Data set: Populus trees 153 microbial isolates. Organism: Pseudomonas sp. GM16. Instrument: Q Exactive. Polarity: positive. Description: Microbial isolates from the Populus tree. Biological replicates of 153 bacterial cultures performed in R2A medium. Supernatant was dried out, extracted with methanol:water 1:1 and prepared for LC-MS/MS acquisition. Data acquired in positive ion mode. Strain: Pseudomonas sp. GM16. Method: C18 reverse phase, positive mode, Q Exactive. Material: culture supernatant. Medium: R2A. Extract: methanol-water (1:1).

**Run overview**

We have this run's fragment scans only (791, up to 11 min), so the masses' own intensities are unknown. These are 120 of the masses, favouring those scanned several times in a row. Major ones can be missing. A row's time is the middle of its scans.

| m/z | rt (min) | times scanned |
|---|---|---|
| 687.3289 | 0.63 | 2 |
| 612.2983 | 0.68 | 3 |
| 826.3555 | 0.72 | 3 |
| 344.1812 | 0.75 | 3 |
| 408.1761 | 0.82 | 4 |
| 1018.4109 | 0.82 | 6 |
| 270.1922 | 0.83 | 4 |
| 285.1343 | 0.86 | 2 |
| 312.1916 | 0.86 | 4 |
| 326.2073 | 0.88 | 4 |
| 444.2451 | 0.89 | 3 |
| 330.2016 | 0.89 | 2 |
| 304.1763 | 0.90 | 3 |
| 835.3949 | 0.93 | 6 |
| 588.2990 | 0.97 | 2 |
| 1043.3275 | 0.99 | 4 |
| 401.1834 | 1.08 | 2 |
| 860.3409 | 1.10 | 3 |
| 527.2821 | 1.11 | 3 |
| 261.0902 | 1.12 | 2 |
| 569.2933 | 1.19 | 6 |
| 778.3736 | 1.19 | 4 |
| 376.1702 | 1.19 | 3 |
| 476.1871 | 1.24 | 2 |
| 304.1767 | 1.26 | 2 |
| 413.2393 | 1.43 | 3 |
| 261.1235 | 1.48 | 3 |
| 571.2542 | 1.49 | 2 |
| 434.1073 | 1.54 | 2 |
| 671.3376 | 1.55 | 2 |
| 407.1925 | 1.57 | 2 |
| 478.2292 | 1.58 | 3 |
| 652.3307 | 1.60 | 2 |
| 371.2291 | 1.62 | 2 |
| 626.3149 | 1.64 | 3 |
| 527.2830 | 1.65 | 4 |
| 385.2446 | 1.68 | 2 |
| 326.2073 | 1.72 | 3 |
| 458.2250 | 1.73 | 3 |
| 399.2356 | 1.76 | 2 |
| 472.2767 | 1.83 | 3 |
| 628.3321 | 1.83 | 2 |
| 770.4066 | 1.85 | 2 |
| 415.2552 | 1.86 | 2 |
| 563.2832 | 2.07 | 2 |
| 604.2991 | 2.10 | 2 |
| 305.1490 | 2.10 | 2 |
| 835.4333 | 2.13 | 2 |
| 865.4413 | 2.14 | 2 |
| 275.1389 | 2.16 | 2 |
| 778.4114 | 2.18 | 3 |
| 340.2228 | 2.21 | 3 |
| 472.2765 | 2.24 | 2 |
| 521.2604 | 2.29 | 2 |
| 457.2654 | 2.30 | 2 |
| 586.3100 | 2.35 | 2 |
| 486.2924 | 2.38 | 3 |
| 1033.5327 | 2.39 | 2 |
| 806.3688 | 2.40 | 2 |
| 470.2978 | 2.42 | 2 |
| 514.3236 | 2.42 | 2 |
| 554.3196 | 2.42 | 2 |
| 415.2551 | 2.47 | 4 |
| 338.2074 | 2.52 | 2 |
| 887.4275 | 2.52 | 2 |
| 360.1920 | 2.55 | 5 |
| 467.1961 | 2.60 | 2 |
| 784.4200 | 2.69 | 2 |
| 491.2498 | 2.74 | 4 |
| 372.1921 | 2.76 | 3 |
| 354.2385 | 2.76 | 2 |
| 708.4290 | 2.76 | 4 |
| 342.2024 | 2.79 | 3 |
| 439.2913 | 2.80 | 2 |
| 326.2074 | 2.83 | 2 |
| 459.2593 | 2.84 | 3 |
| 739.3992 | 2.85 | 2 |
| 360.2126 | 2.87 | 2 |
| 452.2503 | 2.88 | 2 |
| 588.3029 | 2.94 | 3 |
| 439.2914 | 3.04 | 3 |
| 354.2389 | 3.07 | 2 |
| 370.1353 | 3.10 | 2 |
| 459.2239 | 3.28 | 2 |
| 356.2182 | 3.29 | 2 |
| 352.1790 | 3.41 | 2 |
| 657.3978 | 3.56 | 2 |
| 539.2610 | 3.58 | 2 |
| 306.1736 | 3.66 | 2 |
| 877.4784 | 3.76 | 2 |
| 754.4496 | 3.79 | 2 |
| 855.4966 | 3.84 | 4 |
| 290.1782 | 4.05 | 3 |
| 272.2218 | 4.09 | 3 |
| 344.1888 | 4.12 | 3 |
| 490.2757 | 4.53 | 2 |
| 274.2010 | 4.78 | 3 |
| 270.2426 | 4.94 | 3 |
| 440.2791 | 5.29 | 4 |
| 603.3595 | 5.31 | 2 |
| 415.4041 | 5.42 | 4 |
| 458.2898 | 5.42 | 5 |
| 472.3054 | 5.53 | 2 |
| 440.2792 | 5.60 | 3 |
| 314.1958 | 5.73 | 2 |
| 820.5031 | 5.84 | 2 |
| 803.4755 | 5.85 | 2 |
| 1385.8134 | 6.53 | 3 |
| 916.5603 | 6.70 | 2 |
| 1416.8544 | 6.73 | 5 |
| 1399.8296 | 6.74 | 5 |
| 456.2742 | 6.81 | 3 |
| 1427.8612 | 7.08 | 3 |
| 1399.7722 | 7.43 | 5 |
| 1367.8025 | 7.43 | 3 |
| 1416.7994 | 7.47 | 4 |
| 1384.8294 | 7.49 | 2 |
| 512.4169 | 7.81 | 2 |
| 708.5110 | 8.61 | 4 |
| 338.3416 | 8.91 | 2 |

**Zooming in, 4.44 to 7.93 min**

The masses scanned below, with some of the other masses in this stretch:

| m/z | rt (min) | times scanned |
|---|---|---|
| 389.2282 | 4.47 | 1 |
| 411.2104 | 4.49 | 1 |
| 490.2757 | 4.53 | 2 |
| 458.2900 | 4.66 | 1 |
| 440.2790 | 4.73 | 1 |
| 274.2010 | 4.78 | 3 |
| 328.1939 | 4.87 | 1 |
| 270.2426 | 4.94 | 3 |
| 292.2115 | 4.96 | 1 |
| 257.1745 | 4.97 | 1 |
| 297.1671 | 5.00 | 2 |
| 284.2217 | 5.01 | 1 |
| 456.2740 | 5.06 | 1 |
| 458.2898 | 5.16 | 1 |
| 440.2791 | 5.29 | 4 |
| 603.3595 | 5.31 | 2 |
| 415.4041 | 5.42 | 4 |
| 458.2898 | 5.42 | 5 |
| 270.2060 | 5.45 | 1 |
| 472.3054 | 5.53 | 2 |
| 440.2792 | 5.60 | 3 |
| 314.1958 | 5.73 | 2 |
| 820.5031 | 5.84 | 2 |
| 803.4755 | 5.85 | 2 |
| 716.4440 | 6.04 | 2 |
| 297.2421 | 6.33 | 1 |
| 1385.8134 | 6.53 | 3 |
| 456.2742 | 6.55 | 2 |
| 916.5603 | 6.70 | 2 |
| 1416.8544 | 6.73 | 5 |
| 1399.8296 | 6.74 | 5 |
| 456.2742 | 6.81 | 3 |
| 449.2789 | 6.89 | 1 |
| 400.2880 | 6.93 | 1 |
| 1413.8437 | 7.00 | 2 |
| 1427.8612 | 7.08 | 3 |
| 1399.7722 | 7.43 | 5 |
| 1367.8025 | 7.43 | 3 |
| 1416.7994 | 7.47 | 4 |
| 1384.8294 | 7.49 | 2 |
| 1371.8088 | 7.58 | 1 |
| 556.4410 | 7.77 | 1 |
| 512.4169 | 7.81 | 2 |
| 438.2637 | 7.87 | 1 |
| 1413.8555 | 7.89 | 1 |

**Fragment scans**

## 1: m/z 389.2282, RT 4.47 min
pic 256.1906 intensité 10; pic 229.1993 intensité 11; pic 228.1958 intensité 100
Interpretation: Likely formula C18H32N2O7 ([M+H]+, ion C18H33N2O7+).
Assigned peaks: 228.1958: C13H26NO2+ | 256.1906: C14H26NO3+

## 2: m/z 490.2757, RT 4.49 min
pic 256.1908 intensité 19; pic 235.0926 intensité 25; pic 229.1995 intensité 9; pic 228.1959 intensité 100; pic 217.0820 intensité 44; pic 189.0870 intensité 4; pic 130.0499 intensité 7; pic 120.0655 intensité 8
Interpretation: Composition C22H40N3O9+; not identified further.
Assigned peaks: 120.0655: C4H10NO3+ | 130.0499: C5H8NO3+ | 189.0870: C7H13N2O4+ | 217.0820: C8H13N2O5+ | 228.1959: C13H26NO2+ | 235.0926: C8H15N2O6+ | 256.1908: C14H26NO3+

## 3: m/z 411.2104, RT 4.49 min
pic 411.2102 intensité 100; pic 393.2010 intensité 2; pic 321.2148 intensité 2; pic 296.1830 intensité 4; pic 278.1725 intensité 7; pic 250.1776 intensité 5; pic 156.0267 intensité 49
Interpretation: Comes out with scan 1, and together they fit one molecule, C18H32N2O7, as [M+H]+ there and [M+Na]+ here. So this ion is probably C18H32N2NaO7+.
Assigned peaks: 156.0267: C4H7NNaO4+ | 250.1776: C13H25NNaO2+ | 278.1725: C14H25NNaO3+ | 296.1830: C14H27NNaO4+ | 321.2148: C16H30N2NaO3+ (C2H2O4 lost) | 393.2010: C18H30N2NaO6+ (H2O lost) | 411.2102: C18H32N2NaO7+ precursor

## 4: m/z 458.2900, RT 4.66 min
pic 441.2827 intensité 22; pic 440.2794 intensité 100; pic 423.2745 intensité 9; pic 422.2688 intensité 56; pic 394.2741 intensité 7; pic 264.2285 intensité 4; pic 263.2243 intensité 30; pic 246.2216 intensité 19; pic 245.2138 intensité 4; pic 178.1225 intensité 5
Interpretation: Composition C27H40NO5+; not identified further.
Assigned peaks: 178.1225: C11H16NO+ | 246.2216: C17H28N+ | 263.2243: C17H29NO+• | 394.2741: C26H36NO2+ (CH2O2 + H2O lost) | 422.2688: C27H36NO3+ (2 H2O lost) | 440.2794: C27H38NO4+ (H2O lost)

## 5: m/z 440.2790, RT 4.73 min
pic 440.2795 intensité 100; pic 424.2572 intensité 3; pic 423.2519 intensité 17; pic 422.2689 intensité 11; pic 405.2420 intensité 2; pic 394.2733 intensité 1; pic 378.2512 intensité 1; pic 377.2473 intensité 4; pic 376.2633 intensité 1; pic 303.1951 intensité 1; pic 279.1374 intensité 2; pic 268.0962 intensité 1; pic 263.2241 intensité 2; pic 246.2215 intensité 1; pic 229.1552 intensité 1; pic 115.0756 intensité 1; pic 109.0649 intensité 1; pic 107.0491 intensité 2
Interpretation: Composition C27H38NO4+; not identified further.
Assigned peaks: 107.0491: C7H7O+ | 109.0649: C7H9O+ | 115.0756: C6H11O2+ | 246.2215: C17H28N+ | 263.2241: C17H29NO+• | 268.0962: C16H14NO3+ | 279.1374: C19H19O2+ | 303.1951: C19H27O3+ | 376.2633: C26H34NO+ (CH2O2 + H2O lost) | 377.2473: C26H33O2+ (CH5NO2 lost) | 394.2733: C26H36NO2+ (CH2O2 lost) | 405.2420: C27H33O3+ (H2O + NH3 lost) | 422.2689: C27H36NO3+ (H2O lost) | 423.2519: C27H35O4+ (NH3 lost) | 440.2795: C27H38NO4+ precursor

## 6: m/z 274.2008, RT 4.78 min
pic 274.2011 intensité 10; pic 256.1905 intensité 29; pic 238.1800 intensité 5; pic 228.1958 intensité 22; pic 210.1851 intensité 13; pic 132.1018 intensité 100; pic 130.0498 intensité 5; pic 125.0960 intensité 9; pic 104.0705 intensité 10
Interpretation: Likely formula C14H27NO4 ([M+H]+, ion C14H28NO4+). Class: Carboxylic acids and derivatives.
Assigned peaks: 104.0705: C4H10NO2+ | 125.0960: C8H13O+ | 130.0498: C5H8NO3+ | 132.1018: C6H14NO2+ | 210.1851: C13H24NO+ (CH2O2 + H2O lost) | 228.1958: C13H26NO2+ (CH2O2 lost) | 238.1800: C14H24NO2+ (2 H2O lost) | 256.1905: C14H26NO3+ (H2O lost) | 274.2011: C14H28NO4+ precursor

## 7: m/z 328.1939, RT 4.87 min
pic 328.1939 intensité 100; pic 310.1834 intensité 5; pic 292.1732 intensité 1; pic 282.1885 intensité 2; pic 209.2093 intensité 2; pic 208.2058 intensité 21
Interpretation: Best ion formula, uncertain: C17H30NO3S+.
Assigned peaks: 208.2058: C14H26N+ | 282.1885: C16H28NOS+ (CH2O2 lost) | 292.1732: C17H26NOS+ (2 H2O lost) | 310.1834: C17H28NO2S+ (H2O lost) | 328.1939: C17H30NO3S+ precursor

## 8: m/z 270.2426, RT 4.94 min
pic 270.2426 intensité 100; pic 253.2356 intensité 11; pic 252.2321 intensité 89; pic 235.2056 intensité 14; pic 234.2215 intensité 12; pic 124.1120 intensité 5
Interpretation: Likely formula C16H31NO2 ([M+H]+, ion C16H32NO2+).
Assigned peaks: 124.1120: C8H14N+ | 234.2215: C16H28N+ (2 H2O lost) | 235.2056: C16H27O+ (H2O + NH3 lost) | 252.2321: C16H30NO+ (H2O lost) | 270.2426: C16H32NO2+ precursor
Candidates for C16H31NO2 [M+H]+, with the chance of each: CCCCCCCC1CC(O)CC2(CCCCN2)O1 (in silico) (12%) | other (88%)

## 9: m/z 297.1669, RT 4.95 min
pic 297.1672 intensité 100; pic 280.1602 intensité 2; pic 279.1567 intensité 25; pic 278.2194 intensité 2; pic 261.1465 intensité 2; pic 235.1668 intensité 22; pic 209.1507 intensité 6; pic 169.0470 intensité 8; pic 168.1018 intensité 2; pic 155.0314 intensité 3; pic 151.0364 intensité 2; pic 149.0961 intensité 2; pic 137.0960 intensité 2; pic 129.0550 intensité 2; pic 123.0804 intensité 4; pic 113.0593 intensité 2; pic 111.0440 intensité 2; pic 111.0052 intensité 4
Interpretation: Likely formula C14H26O5 ([M+Na]+, ion C14H26NaO5+).
Assigned peaks: 111.0052: C3H4NaO3+ | 111.0440: C6H7O2+ | 113.0593: C6H9O2+ | 123.0804: C8H11O+ | 129.0550: C6H9O3+ | 137.0960: C9H13O+ | 149.0961: C10H13O+ | 151.0364: C6H8NaO3+ | 155.0314: C5H8NaO4+ | 169.0470: C6H10NaO4+ | 209.1507: C11H22NaO2+ (C3H4O3 lost) | 235.1668: C13H24NaO2+ (CH2O3 lost) | 279.1567: C14H24NaO4+ (H2O lost) | 297.1672: C14H26NaO5+ precursor

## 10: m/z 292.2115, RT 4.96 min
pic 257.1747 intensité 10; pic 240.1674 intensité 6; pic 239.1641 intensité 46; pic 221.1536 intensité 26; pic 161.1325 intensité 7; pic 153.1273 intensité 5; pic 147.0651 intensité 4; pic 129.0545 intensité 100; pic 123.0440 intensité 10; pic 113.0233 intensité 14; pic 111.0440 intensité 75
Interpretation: Elutes with scan 9, and together they fit one molecule, C14H26O5, as [M+Na]+ there and [M+NH4]+ here. That would make the ion C14H30NO5+.
Assigned peaks: 111.0440: C6H7O2+ | 113.0233: C5H5O3+ | 123.0440: C7H7O2+ | 129.0545: C6H9O3+ | 147.0651: C6H11O4+ | 153.1273: C10H17O+ | 161.1325: C12H17+ | 221.1536: C14H21O2+ | 239.1641: C14H23O3+ (2 H2O + NH3 lost) | 257.1747: C14H25O4+ (H2O + NH3 lost)

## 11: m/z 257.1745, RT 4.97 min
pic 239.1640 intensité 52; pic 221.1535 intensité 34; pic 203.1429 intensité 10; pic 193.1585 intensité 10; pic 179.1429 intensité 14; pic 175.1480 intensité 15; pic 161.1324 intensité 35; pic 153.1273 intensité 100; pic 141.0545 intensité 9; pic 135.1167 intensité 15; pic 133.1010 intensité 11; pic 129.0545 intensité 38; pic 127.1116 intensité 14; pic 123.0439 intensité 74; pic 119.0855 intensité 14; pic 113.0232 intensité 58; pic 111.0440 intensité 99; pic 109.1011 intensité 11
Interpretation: Likely formula C14H24O4 ([M+H]+, ion C14H25O4+).
Assigned peaks: 109.1011: C8H13+ | 111.0440: C6H7O2+ | 113.0232: C5H5O3+ | 119.0855: C9H11+ | 123.0439: C7H7O2+ | 127.1116: C8H15O+ | 129.0545: C6H9O3+ | 133.1010: C10H13+ | 135.1167: C10H15+ | 141.0545: C7H9O3+ | 153.1273: C10H17O+ | 161.1324: C12H17+ | 175.1480: C13H19+ | 179.1429: C12H19O+ (C2H6O3 lost) | 193.1585: C13H21O+ (CH2O2 + H2O lost) | 203.1429: C14H19O+ (3 H2O lost) | 221.1535: C14H21O2+ (2 H2O lost) | 239.1640: C14H23O3+ (H2O lost)

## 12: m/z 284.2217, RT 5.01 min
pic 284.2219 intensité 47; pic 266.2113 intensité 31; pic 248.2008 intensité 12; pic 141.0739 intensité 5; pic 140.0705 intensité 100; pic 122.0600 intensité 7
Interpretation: Likely formula C16H29NO3 ([M+H]+, ion C16H30NO3+).
Assigned peaks: 122.0600: C7H8NO+ | 140.0705: C7H10NO2+ | 248.2008: C16H26NO+ (2 H2O lost) | 266.2113: C16H28NO2+ (H2O lost) | 284.2219: C16H30NO3+ precursor

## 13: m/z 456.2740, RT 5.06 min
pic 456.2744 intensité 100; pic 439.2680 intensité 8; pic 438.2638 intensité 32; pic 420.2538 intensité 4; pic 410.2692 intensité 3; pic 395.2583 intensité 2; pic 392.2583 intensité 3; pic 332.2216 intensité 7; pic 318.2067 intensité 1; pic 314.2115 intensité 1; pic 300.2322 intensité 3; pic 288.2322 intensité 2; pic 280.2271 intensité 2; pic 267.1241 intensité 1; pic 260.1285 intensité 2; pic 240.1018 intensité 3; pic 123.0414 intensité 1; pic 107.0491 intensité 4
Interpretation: Composition C27H38NO5+; not identified further.
Assigned peaks: 107.0491: C7H7O+ | 240.1018: C15H14NO2+ | 260.1285: C15H18NO3+ | 280.2271: C17H30NO2+ | 288.2322: C19H30NO+ | 300.2322: C20H30NO+ | 314.2115: C20H28NO2+ | 318.2067: C19H28NO3+ | 332.2216: C20H30NO3+ | 392.2583: C26H34NO2+ (CH2O2 + H2O lost) | 395.2583: C26H35O3+ (CH3NO2 lost) | 410.2692: C26H36NO3+ (CH2O2 lost) | 420.2538: C27H34NO3+ (2 H2O lost) | 438.2638: C27H36NO4+ (H2O lost) | 456.2744: C27H38NO5+ precursor

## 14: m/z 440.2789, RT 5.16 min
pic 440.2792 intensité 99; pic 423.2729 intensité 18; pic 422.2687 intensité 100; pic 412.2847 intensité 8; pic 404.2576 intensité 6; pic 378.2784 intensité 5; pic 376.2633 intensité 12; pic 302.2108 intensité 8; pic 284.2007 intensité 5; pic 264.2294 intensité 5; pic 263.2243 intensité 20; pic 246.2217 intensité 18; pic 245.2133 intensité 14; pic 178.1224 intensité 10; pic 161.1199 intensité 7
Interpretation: Composition C27H38NO4+; not identified further. Class: Carboxylic acids and derivatives.
Assigned peaks: 178.1224: C11H16NO+ | 245.2133: C17H27N+• | 246.2217: C17H28N+ | 263.2243: C17H29NO+• | 284.2007: C19H26NO+ | 302.2108: C19H28NO2+ | 376.2633: C26H34NO+ (CH2O2 + H2O lost) | 378.2784: C26H36NO+ (CH2O3 lost) | 404.2576: C27H34NO2+ (2 H2O lost) | 412.2847: C26H38NO3+ (CO lost) | 422.2687: C27H36NO3+ (H2O lost) | 440.2792: C27H38NO4+ precursor

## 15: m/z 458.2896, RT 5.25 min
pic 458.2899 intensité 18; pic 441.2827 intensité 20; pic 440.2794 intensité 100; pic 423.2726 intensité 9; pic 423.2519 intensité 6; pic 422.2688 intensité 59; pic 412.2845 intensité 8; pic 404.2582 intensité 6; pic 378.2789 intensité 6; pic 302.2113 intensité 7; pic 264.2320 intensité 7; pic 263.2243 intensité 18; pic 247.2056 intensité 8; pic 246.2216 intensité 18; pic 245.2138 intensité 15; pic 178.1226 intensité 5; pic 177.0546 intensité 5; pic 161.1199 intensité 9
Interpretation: Composition C27H40NO5+; not identified further.
Assigned peaks: 177.0546: C10H9O3+ | 178.1226: C11H16NO+ | 245.2138: C17H27N+• | 246.2216: C17H28N+ | 247.2056: C17H27O+ | 263.2243: C17H29NO+• | 264.2320: C17H30NO+ | 302.2113: C19H28NO2+ | 378.2789: C26H36NO+ (CH4O4 lost) | 404.2582: C27H34NO2+ (3 H2O lost) | 412.2845: C26H38NO3+ (CH2O2 lost) | 422.2688: C27H36NO3+ (2 H2O lost) | 423.2519: C27H35O4+ (H2O + NH3 lost) | 440.2794: C27H38NO4+ (H2O lost) | 458.2899: C27H40NO5+ precursor

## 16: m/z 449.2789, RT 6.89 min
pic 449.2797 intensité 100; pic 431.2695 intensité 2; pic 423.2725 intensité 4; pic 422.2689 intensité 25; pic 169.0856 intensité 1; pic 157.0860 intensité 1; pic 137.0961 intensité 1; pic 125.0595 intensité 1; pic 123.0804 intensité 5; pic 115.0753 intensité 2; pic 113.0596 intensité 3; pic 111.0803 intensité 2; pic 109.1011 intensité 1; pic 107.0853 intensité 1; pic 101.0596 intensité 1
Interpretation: Best ion formula, uncertain: C28H37N2O3+.
Assigned peaks: 101.0596: C5H9O2+ | 107.0853: C8H11+ | 109.1011: C8H13+ | 111.0803: C7H11O+ | 113.0596: C6H9O2+ | 115.0753: C6H11O2+ | 123.0804: C8H11O+ | 125.0595: C7H9O2+ | 137.0961: C9H13O+ | 157.0860: C8H13O3+ | 169.0856: C9H13O3+ | 422.2689: C27H36NO3+ (HCN lost) | 431.2695: C28H35N2O2+ (H2O lost) | 449.2797: C28H37N2O3+ precursor

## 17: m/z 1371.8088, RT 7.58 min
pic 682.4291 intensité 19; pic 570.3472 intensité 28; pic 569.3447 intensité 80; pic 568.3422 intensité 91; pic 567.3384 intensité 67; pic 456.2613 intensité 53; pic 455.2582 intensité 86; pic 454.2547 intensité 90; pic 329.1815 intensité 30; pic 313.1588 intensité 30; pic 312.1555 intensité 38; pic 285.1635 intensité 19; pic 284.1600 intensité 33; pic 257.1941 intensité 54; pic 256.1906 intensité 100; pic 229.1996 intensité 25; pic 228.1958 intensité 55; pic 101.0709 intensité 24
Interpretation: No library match. Formula: undetermined. Low-mass fragments fit 101.0709 C4H9N2O+.

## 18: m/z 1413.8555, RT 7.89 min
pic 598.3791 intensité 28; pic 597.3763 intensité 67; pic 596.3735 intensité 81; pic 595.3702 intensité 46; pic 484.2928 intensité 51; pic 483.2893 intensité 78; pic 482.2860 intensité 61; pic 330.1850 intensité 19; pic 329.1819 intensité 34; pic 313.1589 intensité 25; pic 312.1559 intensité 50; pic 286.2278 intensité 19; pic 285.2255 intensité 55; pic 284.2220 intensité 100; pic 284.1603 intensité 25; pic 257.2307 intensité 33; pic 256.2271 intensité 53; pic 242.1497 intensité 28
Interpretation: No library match. Formula: undetermined.

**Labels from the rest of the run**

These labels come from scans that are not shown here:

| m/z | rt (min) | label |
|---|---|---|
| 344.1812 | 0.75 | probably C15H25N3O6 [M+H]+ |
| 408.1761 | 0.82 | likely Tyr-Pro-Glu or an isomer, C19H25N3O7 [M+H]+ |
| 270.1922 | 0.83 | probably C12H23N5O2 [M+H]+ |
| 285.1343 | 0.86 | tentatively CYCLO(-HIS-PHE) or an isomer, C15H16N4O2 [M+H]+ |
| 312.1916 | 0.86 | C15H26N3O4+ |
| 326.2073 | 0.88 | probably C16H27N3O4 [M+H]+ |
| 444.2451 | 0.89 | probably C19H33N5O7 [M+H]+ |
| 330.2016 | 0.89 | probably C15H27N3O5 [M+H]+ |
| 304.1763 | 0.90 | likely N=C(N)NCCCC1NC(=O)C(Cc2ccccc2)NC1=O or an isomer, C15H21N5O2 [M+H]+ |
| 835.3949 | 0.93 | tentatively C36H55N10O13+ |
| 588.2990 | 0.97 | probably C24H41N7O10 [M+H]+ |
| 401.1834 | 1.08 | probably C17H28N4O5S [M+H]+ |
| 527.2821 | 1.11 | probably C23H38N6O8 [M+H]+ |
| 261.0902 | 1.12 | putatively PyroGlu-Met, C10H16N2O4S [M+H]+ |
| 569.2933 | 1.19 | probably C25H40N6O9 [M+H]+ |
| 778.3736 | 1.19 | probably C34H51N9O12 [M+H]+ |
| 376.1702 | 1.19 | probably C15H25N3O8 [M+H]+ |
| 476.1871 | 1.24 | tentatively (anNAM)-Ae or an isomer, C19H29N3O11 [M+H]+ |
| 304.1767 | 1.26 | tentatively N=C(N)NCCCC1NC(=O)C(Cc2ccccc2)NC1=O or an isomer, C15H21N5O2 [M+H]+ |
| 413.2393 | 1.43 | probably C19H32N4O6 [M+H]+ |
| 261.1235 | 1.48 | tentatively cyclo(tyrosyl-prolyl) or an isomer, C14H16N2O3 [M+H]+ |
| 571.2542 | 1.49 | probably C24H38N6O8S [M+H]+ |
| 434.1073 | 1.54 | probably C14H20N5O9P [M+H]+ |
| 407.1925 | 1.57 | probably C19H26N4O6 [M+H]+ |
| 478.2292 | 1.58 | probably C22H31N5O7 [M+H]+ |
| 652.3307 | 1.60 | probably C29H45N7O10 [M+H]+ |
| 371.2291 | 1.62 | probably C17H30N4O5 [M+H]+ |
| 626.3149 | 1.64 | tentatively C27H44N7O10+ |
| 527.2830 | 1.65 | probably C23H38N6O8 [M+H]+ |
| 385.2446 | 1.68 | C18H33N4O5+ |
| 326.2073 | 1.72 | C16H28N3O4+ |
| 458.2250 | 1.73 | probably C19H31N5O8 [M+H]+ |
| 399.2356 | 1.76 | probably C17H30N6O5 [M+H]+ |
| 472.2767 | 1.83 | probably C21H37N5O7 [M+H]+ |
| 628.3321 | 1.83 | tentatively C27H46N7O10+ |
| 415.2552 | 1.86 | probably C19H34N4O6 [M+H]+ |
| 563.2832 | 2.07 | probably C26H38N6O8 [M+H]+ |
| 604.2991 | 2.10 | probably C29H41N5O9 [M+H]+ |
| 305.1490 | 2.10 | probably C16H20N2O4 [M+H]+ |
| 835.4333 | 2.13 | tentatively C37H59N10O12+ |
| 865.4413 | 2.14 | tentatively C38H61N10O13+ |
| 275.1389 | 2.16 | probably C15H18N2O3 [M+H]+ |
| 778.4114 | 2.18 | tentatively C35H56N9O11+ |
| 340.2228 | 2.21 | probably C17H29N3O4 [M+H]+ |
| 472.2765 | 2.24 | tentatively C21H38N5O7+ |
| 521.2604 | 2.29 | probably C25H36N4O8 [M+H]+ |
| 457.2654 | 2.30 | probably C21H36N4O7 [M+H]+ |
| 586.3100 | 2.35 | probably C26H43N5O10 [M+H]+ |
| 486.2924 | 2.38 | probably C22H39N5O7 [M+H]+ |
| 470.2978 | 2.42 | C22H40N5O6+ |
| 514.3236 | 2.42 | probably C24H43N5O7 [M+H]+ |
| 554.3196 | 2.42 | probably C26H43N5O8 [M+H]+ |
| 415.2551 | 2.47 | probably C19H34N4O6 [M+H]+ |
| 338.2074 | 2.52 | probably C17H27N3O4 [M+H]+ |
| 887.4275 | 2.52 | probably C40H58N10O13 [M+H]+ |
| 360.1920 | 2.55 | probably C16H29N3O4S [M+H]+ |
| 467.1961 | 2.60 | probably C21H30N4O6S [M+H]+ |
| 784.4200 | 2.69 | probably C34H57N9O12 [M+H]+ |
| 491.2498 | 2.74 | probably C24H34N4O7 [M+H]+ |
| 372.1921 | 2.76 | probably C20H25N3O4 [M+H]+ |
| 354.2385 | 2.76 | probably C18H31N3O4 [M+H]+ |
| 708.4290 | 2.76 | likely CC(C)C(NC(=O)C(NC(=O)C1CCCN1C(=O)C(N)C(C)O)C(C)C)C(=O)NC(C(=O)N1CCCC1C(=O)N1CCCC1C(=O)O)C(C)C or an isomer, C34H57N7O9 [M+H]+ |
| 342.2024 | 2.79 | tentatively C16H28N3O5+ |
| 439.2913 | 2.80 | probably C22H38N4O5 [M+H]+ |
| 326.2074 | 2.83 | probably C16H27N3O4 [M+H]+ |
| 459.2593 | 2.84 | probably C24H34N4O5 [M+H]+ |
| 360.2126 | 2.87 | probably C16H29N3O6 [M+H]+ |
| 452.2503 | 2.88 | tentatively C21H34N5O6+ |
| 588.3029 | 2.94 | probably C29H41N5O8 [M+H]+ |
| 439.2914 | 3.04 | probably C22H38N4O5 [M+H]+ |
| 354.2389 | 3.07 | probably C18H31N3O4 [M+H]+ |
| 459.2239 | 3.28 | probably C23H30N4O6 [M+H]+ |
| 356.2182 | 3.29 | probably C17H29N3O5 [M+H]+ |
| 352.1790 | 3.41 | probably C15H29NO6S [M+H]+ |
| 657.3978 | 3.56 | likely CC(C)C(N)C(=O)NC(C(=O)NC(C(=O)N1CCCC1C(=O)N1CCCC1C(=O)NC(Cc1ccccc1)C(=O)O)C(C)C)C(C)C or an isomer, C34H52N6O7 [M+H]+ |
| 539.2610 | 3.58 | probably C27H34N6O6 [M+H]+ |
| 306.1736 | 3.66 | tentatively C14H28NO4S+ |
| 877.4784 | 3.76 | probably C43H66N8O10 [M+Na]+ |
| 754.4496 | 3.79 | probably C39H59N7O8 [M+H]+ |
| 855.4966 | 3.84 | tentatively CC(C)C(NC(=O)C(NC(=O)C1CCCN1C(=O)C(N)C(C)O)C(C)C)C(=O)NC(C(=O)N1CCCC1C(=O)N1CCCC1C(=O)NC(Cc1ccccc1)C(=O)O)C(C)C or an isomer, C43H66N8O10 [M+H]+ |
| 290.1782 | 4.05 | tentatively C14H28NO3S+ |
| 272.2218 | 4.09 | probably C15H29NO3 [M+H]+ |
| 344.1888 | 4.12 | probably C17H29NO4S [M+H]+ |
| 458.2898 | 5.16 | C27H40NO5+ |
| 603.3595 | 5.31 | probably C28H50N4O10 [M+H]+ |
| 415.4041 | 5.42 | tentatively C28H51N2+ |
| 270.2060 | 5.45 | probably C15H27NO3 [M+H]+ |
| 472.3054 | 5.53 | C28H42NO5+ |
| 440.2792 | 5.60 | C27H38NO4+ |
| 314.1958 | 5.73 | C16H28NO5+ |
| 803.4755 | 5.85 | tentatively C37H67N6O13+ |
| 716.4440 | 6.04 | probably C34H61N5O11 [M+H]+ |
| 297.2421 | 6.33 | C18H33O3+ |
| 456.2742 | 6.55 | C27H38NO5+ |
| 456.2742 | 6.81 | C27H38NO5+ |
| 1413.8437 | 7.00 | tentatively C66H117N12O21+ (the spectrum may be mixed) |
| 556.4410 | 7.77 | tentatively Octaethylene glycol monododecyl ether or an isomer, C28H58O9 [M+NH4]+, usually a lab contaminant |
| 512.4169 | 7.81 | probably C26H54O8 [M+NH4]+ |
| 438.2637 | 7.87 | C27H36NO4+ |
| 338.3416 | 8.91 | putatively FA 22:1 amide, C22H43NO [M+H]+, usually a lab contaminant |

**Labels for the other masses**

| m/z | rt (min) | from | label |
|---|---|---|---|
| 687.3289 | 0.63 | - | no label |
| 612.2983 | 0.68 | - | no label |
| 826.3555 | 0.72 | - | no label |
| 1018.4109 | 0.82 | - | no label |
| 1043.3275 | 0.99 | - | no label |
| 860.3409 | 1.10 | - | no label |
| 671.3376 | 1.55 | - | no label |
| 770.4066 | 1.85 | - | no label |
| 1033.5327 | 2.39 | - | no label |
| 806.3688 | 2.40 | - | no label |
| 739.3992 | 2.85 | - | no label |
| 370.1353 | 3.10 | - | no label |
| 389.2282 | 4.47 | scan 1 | probably C18H32N2O7 [M+H]+ |
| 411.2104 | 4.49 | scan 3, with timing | probably [M+Na]+ of the molecule that gives 389.2282 (C18H32N2O7) |
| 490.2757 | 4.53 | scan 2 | C22H40N3O9+ |
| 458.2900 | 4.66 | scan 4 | C27H40NO5+ |
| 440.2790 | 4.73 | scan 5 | C27H38NO4+ |
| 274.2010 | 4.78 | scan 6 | probably C14H27NO4 [M+H]+ |
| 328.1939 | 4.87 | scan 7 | tentatively C17H30NO3S+ |
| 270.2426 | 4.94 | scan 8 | probably C16H31NO2 [M+H]+ |
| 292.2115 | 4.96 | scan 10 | probably C14H26O5 [M+NH4]+ |
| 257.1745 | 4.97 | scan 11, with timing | probably [M+H-H2O]+ of the molecule that gives 292.2115 (C14H26O5) |
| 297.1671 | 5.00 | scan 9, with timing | probably [M+Na]+ of the molecule that gives 292.2115 (C14H26O5) |
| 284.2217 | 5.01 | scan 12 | probably C16H29NO3 [M+H]+ |
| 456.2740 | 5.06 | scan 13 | C27H38NO5+ |
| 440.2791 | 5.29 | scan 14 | C27H38NO4+ |
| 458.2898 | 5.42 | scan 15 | C27H40NO5+ |
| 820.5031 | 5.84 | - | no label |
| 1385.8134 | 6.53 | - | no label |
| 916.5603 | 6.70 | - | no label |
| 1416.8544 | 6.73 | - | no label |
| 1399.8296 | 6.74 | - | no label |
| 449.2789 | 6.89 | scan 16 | tentatively C28H37N2O3+ |
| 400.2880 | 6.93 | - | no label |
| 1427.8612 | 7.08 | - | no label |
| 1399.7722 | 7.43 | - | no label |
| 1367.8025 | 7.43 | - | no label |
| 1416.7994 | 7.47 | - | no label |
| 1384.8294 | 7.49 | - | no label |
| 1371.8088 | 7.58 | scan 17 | no label |
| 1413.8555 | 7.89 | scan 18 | no label |
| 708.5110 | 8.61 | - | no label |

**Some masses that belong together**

- At 4.47 min, 2 masses probably come from one molecule, C18H32N2O7: 389.2282 [M+H]+ and 411.2104 [M+Na]+.
- At 4.96 min, 3 masses probably come from one molecule, C14H26O5: 292.2115 [M+NH4]+, 297.1671 [M+Na]+ and 257.1745 [M+H-H2O]+.